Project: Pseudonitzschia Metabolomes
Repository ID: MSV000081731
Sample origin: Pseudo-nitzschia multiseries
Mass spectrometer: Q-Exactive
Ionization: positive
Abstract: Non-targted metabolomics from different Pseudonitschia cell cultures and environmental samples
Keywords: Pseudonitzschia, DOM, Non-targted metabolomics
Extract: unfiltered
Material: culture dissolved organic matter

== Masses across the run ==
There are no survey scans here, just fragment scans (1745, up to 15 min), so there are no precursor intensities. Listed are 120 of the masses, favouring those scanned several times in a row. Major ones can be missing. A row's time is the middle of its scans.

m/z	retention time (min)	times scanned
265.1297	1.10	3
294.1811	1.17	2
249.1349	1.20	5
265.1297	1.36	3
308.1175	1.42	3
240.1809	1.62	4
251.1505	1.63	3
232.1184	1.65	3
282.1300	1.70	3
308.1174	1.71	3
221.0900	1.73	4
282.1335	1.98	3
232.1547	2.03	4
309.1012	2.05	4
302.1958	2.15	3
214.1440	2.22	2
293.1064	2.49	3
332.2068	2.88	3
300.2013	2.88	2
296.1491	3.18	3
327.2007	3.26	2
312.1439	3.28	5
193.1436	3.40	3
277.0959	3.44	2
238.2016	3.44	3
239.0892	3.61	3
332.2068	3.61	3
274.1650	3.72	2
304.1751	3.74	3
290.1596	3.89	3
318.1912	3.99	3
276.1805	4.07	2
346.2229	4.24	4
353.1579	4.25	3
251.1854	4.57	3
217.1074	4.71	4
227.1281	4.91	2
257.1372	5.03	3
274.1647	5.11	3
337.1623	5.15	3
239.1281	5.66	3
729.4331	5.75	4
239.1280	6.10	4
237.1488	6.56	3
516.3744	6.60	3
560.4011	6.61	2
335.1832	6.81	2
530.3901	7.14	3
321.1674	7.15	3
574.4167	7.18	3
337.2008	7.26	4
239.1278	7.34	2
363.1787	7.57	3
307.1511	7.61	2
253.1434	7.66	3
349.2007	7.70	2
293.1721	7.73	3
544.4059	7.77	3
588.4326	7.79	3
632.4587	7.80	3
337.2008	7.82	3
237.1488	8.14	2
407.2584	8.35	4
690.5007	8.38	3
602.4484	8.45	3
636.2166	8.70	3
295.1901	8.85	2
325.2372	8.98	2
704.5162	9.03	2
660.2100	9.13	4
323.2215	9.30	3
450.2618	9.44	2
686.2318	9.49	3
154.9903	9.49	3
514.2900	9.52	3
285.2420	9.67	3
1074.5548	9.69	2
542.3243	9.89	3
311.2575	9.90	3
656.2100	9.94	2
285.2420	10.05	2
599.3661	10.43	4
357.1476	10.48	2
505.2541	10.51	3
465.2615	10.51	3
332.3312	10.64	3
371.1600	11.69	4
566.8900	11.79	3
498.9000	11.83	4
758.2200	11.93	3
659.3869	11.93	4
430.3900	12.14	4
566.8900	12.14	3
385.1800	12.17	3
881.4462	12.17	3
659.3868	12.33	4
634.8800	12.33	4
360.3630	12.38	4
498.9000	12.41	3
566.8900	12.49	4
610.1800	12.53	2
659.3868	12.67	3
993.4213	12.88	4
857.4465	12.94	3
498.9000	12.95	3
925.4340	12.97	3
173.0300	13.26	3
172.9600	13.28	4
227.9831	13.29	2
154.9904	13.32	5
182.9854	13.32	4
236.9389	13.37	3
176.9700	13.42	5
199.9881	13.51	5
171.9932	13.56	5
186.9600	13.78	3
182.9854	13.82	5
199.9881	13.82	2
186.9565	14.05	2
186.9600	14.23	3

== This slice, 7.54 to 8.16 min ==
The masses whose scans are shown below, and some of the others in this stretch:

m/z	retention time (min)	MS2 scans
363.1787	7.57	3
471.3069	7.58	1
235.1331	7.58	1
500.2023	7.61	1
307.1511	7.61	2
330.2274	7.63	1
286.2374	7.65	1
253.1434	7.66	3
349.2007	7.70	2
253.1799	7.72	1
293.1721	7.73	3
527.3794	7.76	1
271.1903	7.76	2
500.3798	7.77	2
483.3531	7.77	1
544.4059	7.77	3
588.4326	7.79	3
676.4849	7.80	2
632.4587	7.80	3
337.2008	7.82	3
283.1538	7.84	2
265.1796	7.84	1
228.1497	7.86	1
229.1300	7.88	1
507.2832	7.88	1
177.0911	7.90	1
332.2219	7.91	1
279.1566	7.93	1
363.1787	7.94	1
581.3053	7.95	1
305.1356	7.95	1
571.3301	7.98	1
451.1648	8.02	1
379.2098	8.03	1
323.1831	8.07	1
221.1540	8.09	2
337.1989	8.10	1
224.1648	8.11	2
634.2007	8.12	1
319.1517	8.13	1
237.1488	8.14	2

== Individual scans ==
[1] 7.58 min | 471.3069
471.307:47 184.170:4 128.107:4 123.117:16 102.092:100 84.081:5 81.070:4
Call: Ion formula probably C24H43N2O7+. Estimated probability 0.80.
Peak assignments: m/z 84.081 C5H10N+ | m/z 102.092 C5H12NO+ | m/z 123.117 C9H15+ | m/z 471.307 C24H43N2O7+ precursor

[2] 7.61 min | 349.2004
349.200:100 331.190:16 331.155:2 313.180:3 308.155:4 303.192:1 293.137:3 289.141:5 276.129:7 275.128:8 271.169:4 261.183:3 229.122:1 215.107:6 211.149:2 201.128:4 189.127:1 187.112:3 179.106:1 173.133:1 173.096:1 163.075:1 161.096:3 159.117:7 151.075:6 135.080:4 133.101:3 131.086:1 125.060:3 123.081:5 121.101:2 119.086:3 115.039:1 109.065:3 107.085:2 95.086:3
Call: C20H29O5+; most likely C20H28O5 as [M+H]+. No structure assigned. Estimated probability 0.77.
Structure candidates for C20H28O5 [M+H]+, most likely first: CC(=CC1CC(C)=CC(=O)O1)CCCC(C)(O)C1=CC(=O)C(C)(C)O1, p=7% | CC(=CC1CC(C)=CC(=O)O1)CCCC1(C)OC(C)(C)C(=O)C=C1O, p=3% | other, p=90%
Peak assignments: m/z 95.086 C7H11+ | m/z 107.085 C8H11+ | m/z 109.065 C7H9O+ | m/z 115.039 C5H7O3+ | m/z 119.086 C9H11+ | m/z 121.101 C9H13+ | m/z 123.081 C8H11O+ | m/z 125.060 C7H9O2+ | m/z 131.086 C10H11+ | m/z 133.101 C10H13+ | m/z 135.080 C9H11O+ | m/z 151.075 C9H11O2+ | m/z 159.117 C12H15+ | m/z 161.096 C11H13O+ | m/z 163.075 C10H11O2+ | m/z 173.096 C12H13O+ | m/z 173.133 C13H17+ | m/z 179.106 C11H15O2+ | m/z 187.112 C13H15O+ | m/z 189.127 C13H17O+ | m/z 201.128 C14H17O+ | m/z 211.149 C16H19+ | m/z 215.107 C14H15O2+ | m/z 229.122 C15H17O2+ | m/z 271.169 C18H23O2+ | m/z 275.128 C16H19O4+ | m/z 313.180 C20H25O3+ | m/z 331.190 C20H27O4+ | m/z 349.200 C20H29O5+ precursor

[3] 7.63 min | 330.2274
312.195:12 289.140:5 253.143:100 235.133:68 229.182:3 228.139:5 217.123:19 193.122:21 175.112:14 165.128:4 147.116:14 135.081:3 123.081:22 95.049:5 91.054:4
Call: C17H32NO5+; most likely C17H28O5 as [M+NH4]+. No structure assigned. Estimated probability 0.87.
Peak assignments: m/z 95.049 C6H7O+ | m/z 123.081 C8H11O+ | m/z 147.116 C11H15+ | m/z 165.128 C11H17O+ | m/z 175.112 C12H15O+ | m/z 217.123 C14H17O2+ | m/z 228.139 C15H18NO+ | m/z 235.133 C14H19O3+ | m/z 253.143 C14H21O4+ | m/z 312.195 C17H28O5+•

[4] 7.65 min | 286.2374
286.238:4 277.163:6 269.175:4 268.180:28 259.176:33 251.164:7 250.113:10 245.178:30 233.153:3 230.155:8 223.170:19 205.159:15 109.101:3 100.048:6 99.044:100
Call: Ion formula probably C16H32NO3+. This scan alone may not settle the call. Estimated probability 0.78.
Peak assignments: m/z 99.044 C5H7O2+ | m/z 205.159 C14H21O+ | m/z 223.170 C14H23O2+ | m/z 286.238 C16H32NO3+ precursor

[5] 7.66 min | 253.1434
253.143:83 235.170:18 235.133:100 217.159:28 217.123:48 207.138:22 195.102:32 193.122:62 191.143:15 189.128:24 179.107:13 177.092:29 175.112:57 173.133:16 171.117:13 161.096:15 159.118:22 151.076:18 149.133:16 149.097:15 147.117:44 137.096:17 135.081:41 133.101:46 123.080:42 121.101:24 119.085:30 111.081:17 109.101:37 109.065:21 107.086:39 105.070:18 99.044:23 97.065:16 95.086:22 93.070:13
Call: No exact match. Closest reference: a known compound, CC(C(=O)O)=C1CCC2(C)CCC(=O)C(C)C2C1=O ([M+H]+ 265.1434), shifted by -12.0000 (-C). So [M+H]+ of C14H20O4. The formula is firmer than the structure.
Peak assignments: m/z 93.070 C7H9+ | m/z 95.086 C7H11+ | m/z 97.065 C6H9O+ | m/z 105.070 C8H9+ | m/z 107.086 C8H11+ | m/z 109.065 C7H9O+ | m/z 109.101 C8H13+ | m/z 111.081 C7H11O+ | m/z 119.085 C9H11+ | m/z 121.101 C9H13+ | m/z 123.080 C8H11O+ | m/z 133.101 C10H13+ | m/z 135.081 C9H11O+ | m/z 137.096 C9H13O+ | m/z 147.117 C11H15+ | m/z 149.097 C10H13O+ | m/z 149.133 C11H17+ | m/z 151.076 C9H11O2+ | m/z 159.118 C12H15+ | m/z 161.096 C11H13O+ | m/z 171.117 C13H15+ | m/z 173.133 C13H17+ | m/z 175.112 C12H15O+ | m/z 177.092 C11H13O2+ | m/z 179.107 C11H15O2+ | m/z 189.128 C13H17O+ | m/z 191.143 C13H19O+ | m/z 193.122 C12H17O2+ | m/z 207.138 C13H19O2+ | m/z 217.123 C14H17O2+ | m/z 235.133 C14H19O3+ | m/z 253.143 C14H21O4+ precursor

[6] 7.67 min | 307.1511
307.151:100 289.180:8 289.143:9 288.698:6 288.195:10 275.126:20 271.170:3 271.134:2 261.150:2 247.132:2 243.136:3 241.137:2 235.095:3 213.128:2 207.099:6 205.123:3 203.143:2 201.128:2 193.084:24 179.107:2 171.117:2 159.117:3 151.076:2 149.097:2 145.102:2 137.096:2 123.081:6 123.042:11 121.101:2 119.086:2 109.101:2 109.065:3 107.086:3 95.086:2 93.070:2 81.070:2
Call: C15H24NaO5+; most likely C15H24O5 as [M+Na]+. No structure assigned. This scan alone may not settle the call. Estimated probability 0.81.
Peak assignments: m/z 81.070 C6H9+ | m/z 93.070 C7H9+ | m/z 95.086 C7H11+ | m/z 107.086 C8H11+ | m/z 109.065 C7H9O+ | m/z 109.101 C8H13+ | m/z 119.086 C9H11+ | m/z 121.101 C9H13+ | m/z 123.042 C5H8NaO2+ | m/z 123.081 C8H11O+ | m/z 137.096 C9H13O+ | m/z 145.102 C11H13+ | m/z 151.076 C9H11O2+ | m/z 159.117 C12H15+ | m/z 171.117 C13H15+ | m/z 179.107 C11H15O2+ | m/z 193.084 C9H14NaO3+ | m/z 201.128 C14H17O+ | m/z 203.143 C14H19O+ | m/z 205.123 C13H17O2+ | m/z 207.099 C10H16NaO3+ | m/z 213.128 C15H17O+ | m/z 235.095 C11H16NaO4+ | m/z 243.136 C14H20NaO2+ | m/z 247.132 C13H20NaO3+ | m/z 275.126 C14H20NaO4+ | m/z 289.143 C15H22NaO4+ | m/z 307.151 C15H24NaO5+ precursor

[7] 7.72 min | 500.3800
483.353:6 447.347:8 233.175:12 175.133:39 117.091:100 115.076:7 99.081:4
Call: [M+NH4]+ of C24H50O9, probably PPG (8), CC(O)COC(C)COC(C)COC(C)COC(C)COC(C)COC(C)COC(C)CO. Estimated probability 0.77.
Structure candidates for C24H50O9 [M+NH4]+, most likely first: PPG (8), CC(O)COC(C)COC(C)COC(C)COC(C)COC(C)COC(C)COC(C)CO, p=77% | OCCCOCCCOCCCOCCCOCCCOCCCOCCCOCCCO, p=5% | CC(O)COC(C)COC(C)COC(C)COCC(C)OCC(C)OCC(C)OCC(C)O, p=4% | other, p=14%
Peak assignments: m/z 99.081 C6H11O+ | m/z 115.076 C6H11O2+ | m/z 117.091 C6H13O2+ | m/z 175.133 C9H19O3+ | m/z 233.175 C12H25O4+ | m/z 483.353 C24H51O9+

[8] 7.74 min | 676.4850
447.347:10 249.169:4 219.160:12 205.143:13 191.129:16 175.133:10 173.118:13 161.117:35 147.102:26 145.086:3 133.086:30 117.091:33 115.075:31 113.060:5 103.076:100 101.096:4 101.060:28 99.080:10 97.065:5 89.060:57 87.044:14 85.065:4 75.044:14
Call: C32H70NO13+; most likely C32H66O13 as [M+NH4]+. No structure assigned. Estimated probability 0.82.
Peak assignments: m/z 75.044 C3H7O2+ | m/z 85.065 C5H9O+ | m/z 87.044 C4H7O2+ | m/z 89.060 C4H9O2+ | m/z 97.065 C6H9O+ | m/z 99.080 C6H11O+ | m/z 101.060 C5H9O2+ | m/z 103.076 C5H11O2+ | m/z 113.060 C6H9O2+ | m/z 115.075 C6H11O2+ | m/z 117.091 C6H13O2+ | m/z 133.086 C6H13O3+ | m/z 147.102 C7H15O3+ | m/z 161.117 C8H17O3+ | m/z 173.118 C9H17O3+ | m/z 175.133 C9H19O3+ | m/z 191.129 C9H19O4+ | m/z 205.143 C10H21O4+ | m/z 219.160 C11H23O4+

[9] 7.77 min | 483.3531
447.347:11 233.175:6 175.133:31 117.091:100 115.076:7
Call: Appears at about the same time as scan 7, and the two masses fit one molecule, C24H50O9, as [M+NH4]+ there and [M+H]+ here. [M+H]+ of C24H50O9; best candidate, uncertain: PPG (8), CC(O)COC(C)COC(C)COC(C)COC(C)COC(C)COC(C)COC(C)CO. Estimated probability 0.62. Class: Organooxygen compounds.
Structure candidates for C24H50O9 [M+H]+, most likely first: PPG (8), CC(O)COC(C)COC(C)COC(C)COC(C)COC(C)COC(C)COC(C)CO, p=62% | CC(O)COC(C)COC(C)COC(C)COCC(C)OCC(C)OCC(C)OCC(C)O, p=6% | OCCCOCCCOCCCOCCCOCCCOCCCOCCCOCCCO, p=6% | other, p=26%
Peak assignments: m/z 115.076 C6H11O2+ | m/z 117.091 C6H13O2+ | m/z 175.133 C9H19O3+ | m/z 233.175 C12H25O4+

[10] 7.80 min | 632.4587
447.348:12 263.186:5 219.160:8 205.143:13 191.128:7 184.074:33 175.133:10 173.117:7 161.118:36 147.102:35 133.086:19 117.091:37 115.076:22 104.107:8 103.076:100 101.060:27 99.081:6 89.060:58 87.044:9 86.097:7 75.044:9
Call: By mass alone: 173.117 C9H17O3+, 161.118 C8H17O3+, 147.102 C7H15O3+, 133.086 C6H13O3+, 117.091 C6H13O2+, 115.076 C6H11O2+, 104.107 C5H14NO+, 103.076 C5H11O2+, 101.060 C5H9O2+, 99.081 C6H11O+, 89.060 C4H9O2+, 87.044 C4H7O2+, 86.097 C5H12N+, 75.044 C3H7O2+. Often a marker: 133.086 (polyethylene glycol unit), 89.060 (polyethylene glycol unit); isomers are possible. Formula: undetermined. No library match.

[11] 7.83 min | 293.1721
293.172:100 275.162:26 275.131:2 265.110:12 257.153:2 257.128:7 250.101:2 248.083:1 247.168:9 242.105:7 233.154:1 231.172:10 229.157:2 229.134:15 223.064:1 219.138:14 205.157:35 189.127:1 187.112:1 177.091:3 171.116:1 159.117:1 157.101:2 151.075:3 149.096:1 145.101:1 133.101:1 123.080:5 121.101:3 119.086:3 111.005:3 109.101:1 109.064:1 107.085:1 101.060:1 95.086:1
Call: C15H26NaO4+; most likely C15H26O4 as [M+Na]+. No structure assigned. This scan alone may not settle the call. Estimated probability 0.73.
Peak assignments: m/z 95.086 C7H11+ | m/z 107.085 C8H11+ | m/z 111.005 C3H4NaO3+ | m/z 119.086 C9H11+ | m/z 121.101 C9H13+ | m/z 123.080 C8H11O+ | m/z 149.096 C10H13O+ | m/z 151.075 C9H11O2+ | m/z 157.101 C12H13+ | m/z 205.157 C12H22NaO+ | m/z 219.138 C14H19O2+ | m/z 229.157 C14H22NaO+ | m/z 231.172 C14H24NaO+ | m/z 247.168 C14H24NaO2+ | m/z 275.162 C15H24NaO3+ | m/z 293.172 C15H26NaO4+ precursor

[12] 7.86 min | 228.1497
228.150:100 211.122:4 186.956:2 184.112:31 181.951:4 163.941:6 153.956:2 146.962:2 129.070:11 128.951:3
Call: Ion formula probably C14H18N3+. Estimated probability 0.84.
Structure candidates for C14H14N2 [M+NH4]+, most likely first: CC(C#N)C1CCC(C#N)c2ccccc21, p=23% | other, p=77%
Peak assignments: m/z 129.070 C10H9+ | m/z 184.112 C13H14N+ | m/z 228.150 C14H18N3+ precursor

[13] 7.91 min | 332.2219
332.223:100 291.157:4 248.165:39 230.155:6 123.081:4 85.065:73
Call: Composition C20H30NO3+; not identified further. Estimated probability 1.00.
Peak assignments: m/z 85.065 C5H9O+ | m/z 123.081 C8H11O+ | m/z 230.155 C15H20NO+ | m/z 248.165 C15H22NO2+ | m/z 332.223 C20H30NO3+ precursor

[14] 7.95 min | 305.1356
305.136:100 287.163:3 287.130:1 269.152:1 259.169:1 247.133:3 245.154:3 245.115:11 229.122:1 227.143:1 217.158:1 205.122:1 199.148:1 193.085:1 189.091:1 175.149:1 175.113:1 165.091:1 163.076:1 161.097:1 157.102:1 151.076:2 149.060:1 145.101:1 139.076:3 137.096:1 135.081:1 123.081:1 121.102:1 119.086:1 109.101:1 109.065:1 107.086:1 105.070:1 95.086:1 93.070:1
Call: C15H22NaO5+; most likely C15H22O5 as [M+Na]+. No structure assigned. Estimated probability 0.93.
Structure candidates for C15H22O5 [M+Na]+, most likely first: CC(=O)OC1CCC(C)(C)C23C=CC(C)(OO2)OC13C, p=16% | artemisinin, CC1CCC2C(C)C(=O)OC3OC4(C)CCC1C32OO4, p=9% | CC(=O)OC1CC(=O)C(=O)C(C)=CC(C)(C)C(C)(O)C1, p=6% | other, p=69%
Peak assignments: m/z 93.070 C7H9+ | m/z 95.086 C7H11+ | m/z 105.070 C8H9+ | m/z 107.086 C8H11+ | m/z 109.065 C7H9O+ | m/z 109.101 C8H13+ | m/z 119.086 C9H11+ | m/z 121.102 C9H13+ | m/z 123.081 C8H11O+ | m/z 135.081 C9H11O+ | m/z 137.096 C9H13O+ | m/z 139.076 C8H11O2+ | m/z 145.101 C11H13+ | m/z 149.060 C9H9O2+ | m/z 151.076 C9H11O2+ | m/z 157.102 C12H13+ | m/z 161.097 C11H13O+ | m/z 163.076 C10H11O2+ | m/z 165.091 C10H13O2+ | m/z 175.149 C13H19+ | m/z 189.091 C12H13O2+ | m/z 193.085 C9H14NaO3+ | m/z 205.122 C13H17O2+ | m/z 229.122 C15H17O2+ | m/z 245.115 C13H18NaO3+ | m/z 247.133 C15H19O3+ | m/z 305.136 C15H22NaO5+ precursor

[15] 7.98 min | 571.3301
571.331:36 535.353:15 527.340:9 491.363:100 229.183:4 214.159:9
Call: Losses from the precursor: HCl to 535.353, HPO3 to 491.363. Formula: undetermined. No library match.

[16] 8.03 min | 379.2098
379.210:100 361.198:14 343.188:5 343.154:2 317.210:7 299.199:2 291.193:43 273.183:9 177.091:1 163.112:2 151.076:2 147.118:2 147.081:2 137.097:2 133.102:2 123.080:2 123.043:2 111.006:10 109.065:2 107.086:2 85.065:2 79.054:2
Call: C19H32NaO6+; most likely C19H32O6 as [M+Na]+. No structure assigned. Estimated probability 0.94.
Peak assignments: m/z 79.054 C6H7+ | m/z 85.065 C5H9O+ | m/z 107.086 C8H11+ | m/z 109.065 C7H9O+ | m/z 111.006 C3H4NaO3+ | m/z 123.043 C5H8NaO2+ | m/z 123.080 C8H11O+ | m/z 133.102 C10H13+ | m/z 147.081 C10H11O+ | m/z 147.118 C11H15+ | m/z 151.076 C9H11O2+ | m/z 163.112 C11H15O+ | m/z 273.183 C16H26NaO2+ | m/z 291.193 C16H28NaO3+ | m/z 299.199 C18H28NaO2+ | m/z 317.210 C18H30NaO3+ | m/z 361.198 C19H30NaO5+ | m/z 379.210 C19H32NaO6+ precursor

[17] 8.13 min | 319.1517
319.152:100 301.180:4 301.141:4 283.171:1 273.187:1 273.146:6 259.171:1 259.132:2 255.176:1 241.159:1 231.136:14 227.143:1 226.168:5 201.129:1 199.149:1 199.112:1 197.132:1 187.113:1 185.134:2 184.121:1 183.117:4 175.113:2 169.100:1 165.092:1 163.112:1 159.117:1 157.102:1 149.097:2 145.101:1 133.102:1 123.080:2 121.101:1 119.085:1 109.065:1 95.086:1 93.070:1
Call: C16H24NaO5+; most likely C16H24O5 as [M+Na]+. No structure assigned. Estimated probability 0.92.
Peak assignments: m/z 93.070 C7H9+ | m/z 95.086 C7H11+ | m/z 109.065 C7H9O+ | m/z 119.085 C9H11+ | m/z 121.101 C9H13+ | m/z 123.080 C8H11O+ | m/z 133.102 C10H13+ | m/z 145.101 C11H13+ | m/z 149.097 C10H13O+ | m/z 157.102 C12H13+ | m/z 159.117 C12H15+ | m/z 163.112 C11H15O+ | m/z 165.092 C10H13O2+ | m/z 183.117 C14H15+ | m/z 185.134 C14H17+ | m/z 187.113 C13H15O+ | m/z 199.112 C14H15O+ | m/z 199.149 C15H19+ | m/z 227.143 C16H19O+ | m/z 231.136 C13H20NaO2+ | m/z 273.146 C15H22NaO3+ | m/z 301.141 C16H22NaO4+ | m/z 319.152 C16H24NaO5+ precursor

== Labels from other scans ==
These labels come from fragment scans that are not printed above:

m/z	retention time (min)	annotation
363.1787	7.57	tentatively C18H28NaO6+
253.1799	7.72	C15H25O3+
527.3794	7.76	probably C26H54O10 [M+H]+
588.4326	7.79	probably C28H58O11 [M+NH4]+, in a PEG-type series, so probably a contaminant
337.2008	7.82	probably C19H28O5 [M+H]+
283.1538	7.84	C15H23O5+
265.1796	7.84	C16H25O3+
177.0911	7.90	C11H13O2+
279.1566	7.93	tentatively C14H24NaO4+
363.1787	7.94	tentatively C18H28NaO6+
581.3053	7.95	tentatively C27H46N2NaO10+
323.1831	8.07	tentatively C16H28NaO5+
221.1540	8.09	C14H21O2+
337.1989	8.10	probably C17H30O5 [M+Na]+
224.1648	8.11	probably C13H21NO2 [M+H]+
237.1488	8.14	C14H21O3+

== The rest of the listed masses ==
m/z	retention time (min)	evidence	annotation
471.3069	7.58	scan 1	tentatively C24H43N2O7+
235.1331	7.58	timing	probably [M+H-H2O]+ of the molecule that gives 253.1434 (C14H20O4)
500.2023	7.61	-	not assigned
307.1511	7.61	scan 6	probably C15H24O5 [M+Na]+
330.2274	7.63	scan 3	probably C17H28O5 [M+NH4]+
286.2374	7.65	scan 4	tentatively C16H32NO3+
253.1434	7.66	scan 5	probably C14H20O4 [M+H]+
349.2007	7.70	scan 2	probably C20H28O5 [M+H]+
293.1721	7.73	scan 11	probably C15H26O4 [M+Na]+
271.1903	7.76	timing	probably [M+H]+ of the molecule that gives 293.1721 (C15H26O4)
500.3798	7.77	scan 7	likely PPG (8), C24H50O9 [M+NH4]+, usually a lab contaminant
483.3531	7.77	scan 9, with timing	probably [M+H]+ of the molecule that gives 500.3798 (likely PPG (8)), usually a lab contaminant
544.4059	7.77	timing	probably [M+NH4]+ of the molecule that gives 527.3794 (C26H54O10)
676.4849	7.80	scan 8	probably C32H66O13 [M+NH4]+, in a PEG-type series, so probably a contaminant
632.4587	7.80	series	likely an ethoxylated polymer, in a series with steps of C2H4O
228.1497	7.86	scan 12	tentatively C14H18N3+
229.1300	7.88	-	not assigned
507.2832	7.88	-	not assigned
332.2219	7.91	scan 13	C20H30NO3+
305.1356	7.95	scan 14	probably C15H22O5 [M+Na]+
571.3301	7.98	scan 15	not assigned
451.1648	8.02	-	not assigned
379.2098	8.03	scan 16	probably C19H32O6 [M+Na]+
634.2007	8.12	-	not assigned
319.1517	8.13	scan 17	probably C16H24O5 [M+Na]+

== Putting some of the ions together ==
- At 7.66 min, 2 masses probably come from one molecule, C14H20O4: 253.1434 [M+H]+ and 235.1331 [M+H-H2O]+.
- At 7.73 min, 2 masses probably come from one molecule, C15H26O4: 293.1721 [M+Na]+ and 271.1903 [M+H]+.
- At 7.76 min, 2 masses probably come from one molecule, C26H54O10: 527.3794 [M+H]+ and 544.4059 [M+NH4]+.
- At 7.77 min, 2 masses probably come from one molecule, likely PPG (8) (C24H50O9), usually a lab contaminant: 500.3798 [M+NH4]+ and 483.3531 [M+H]+.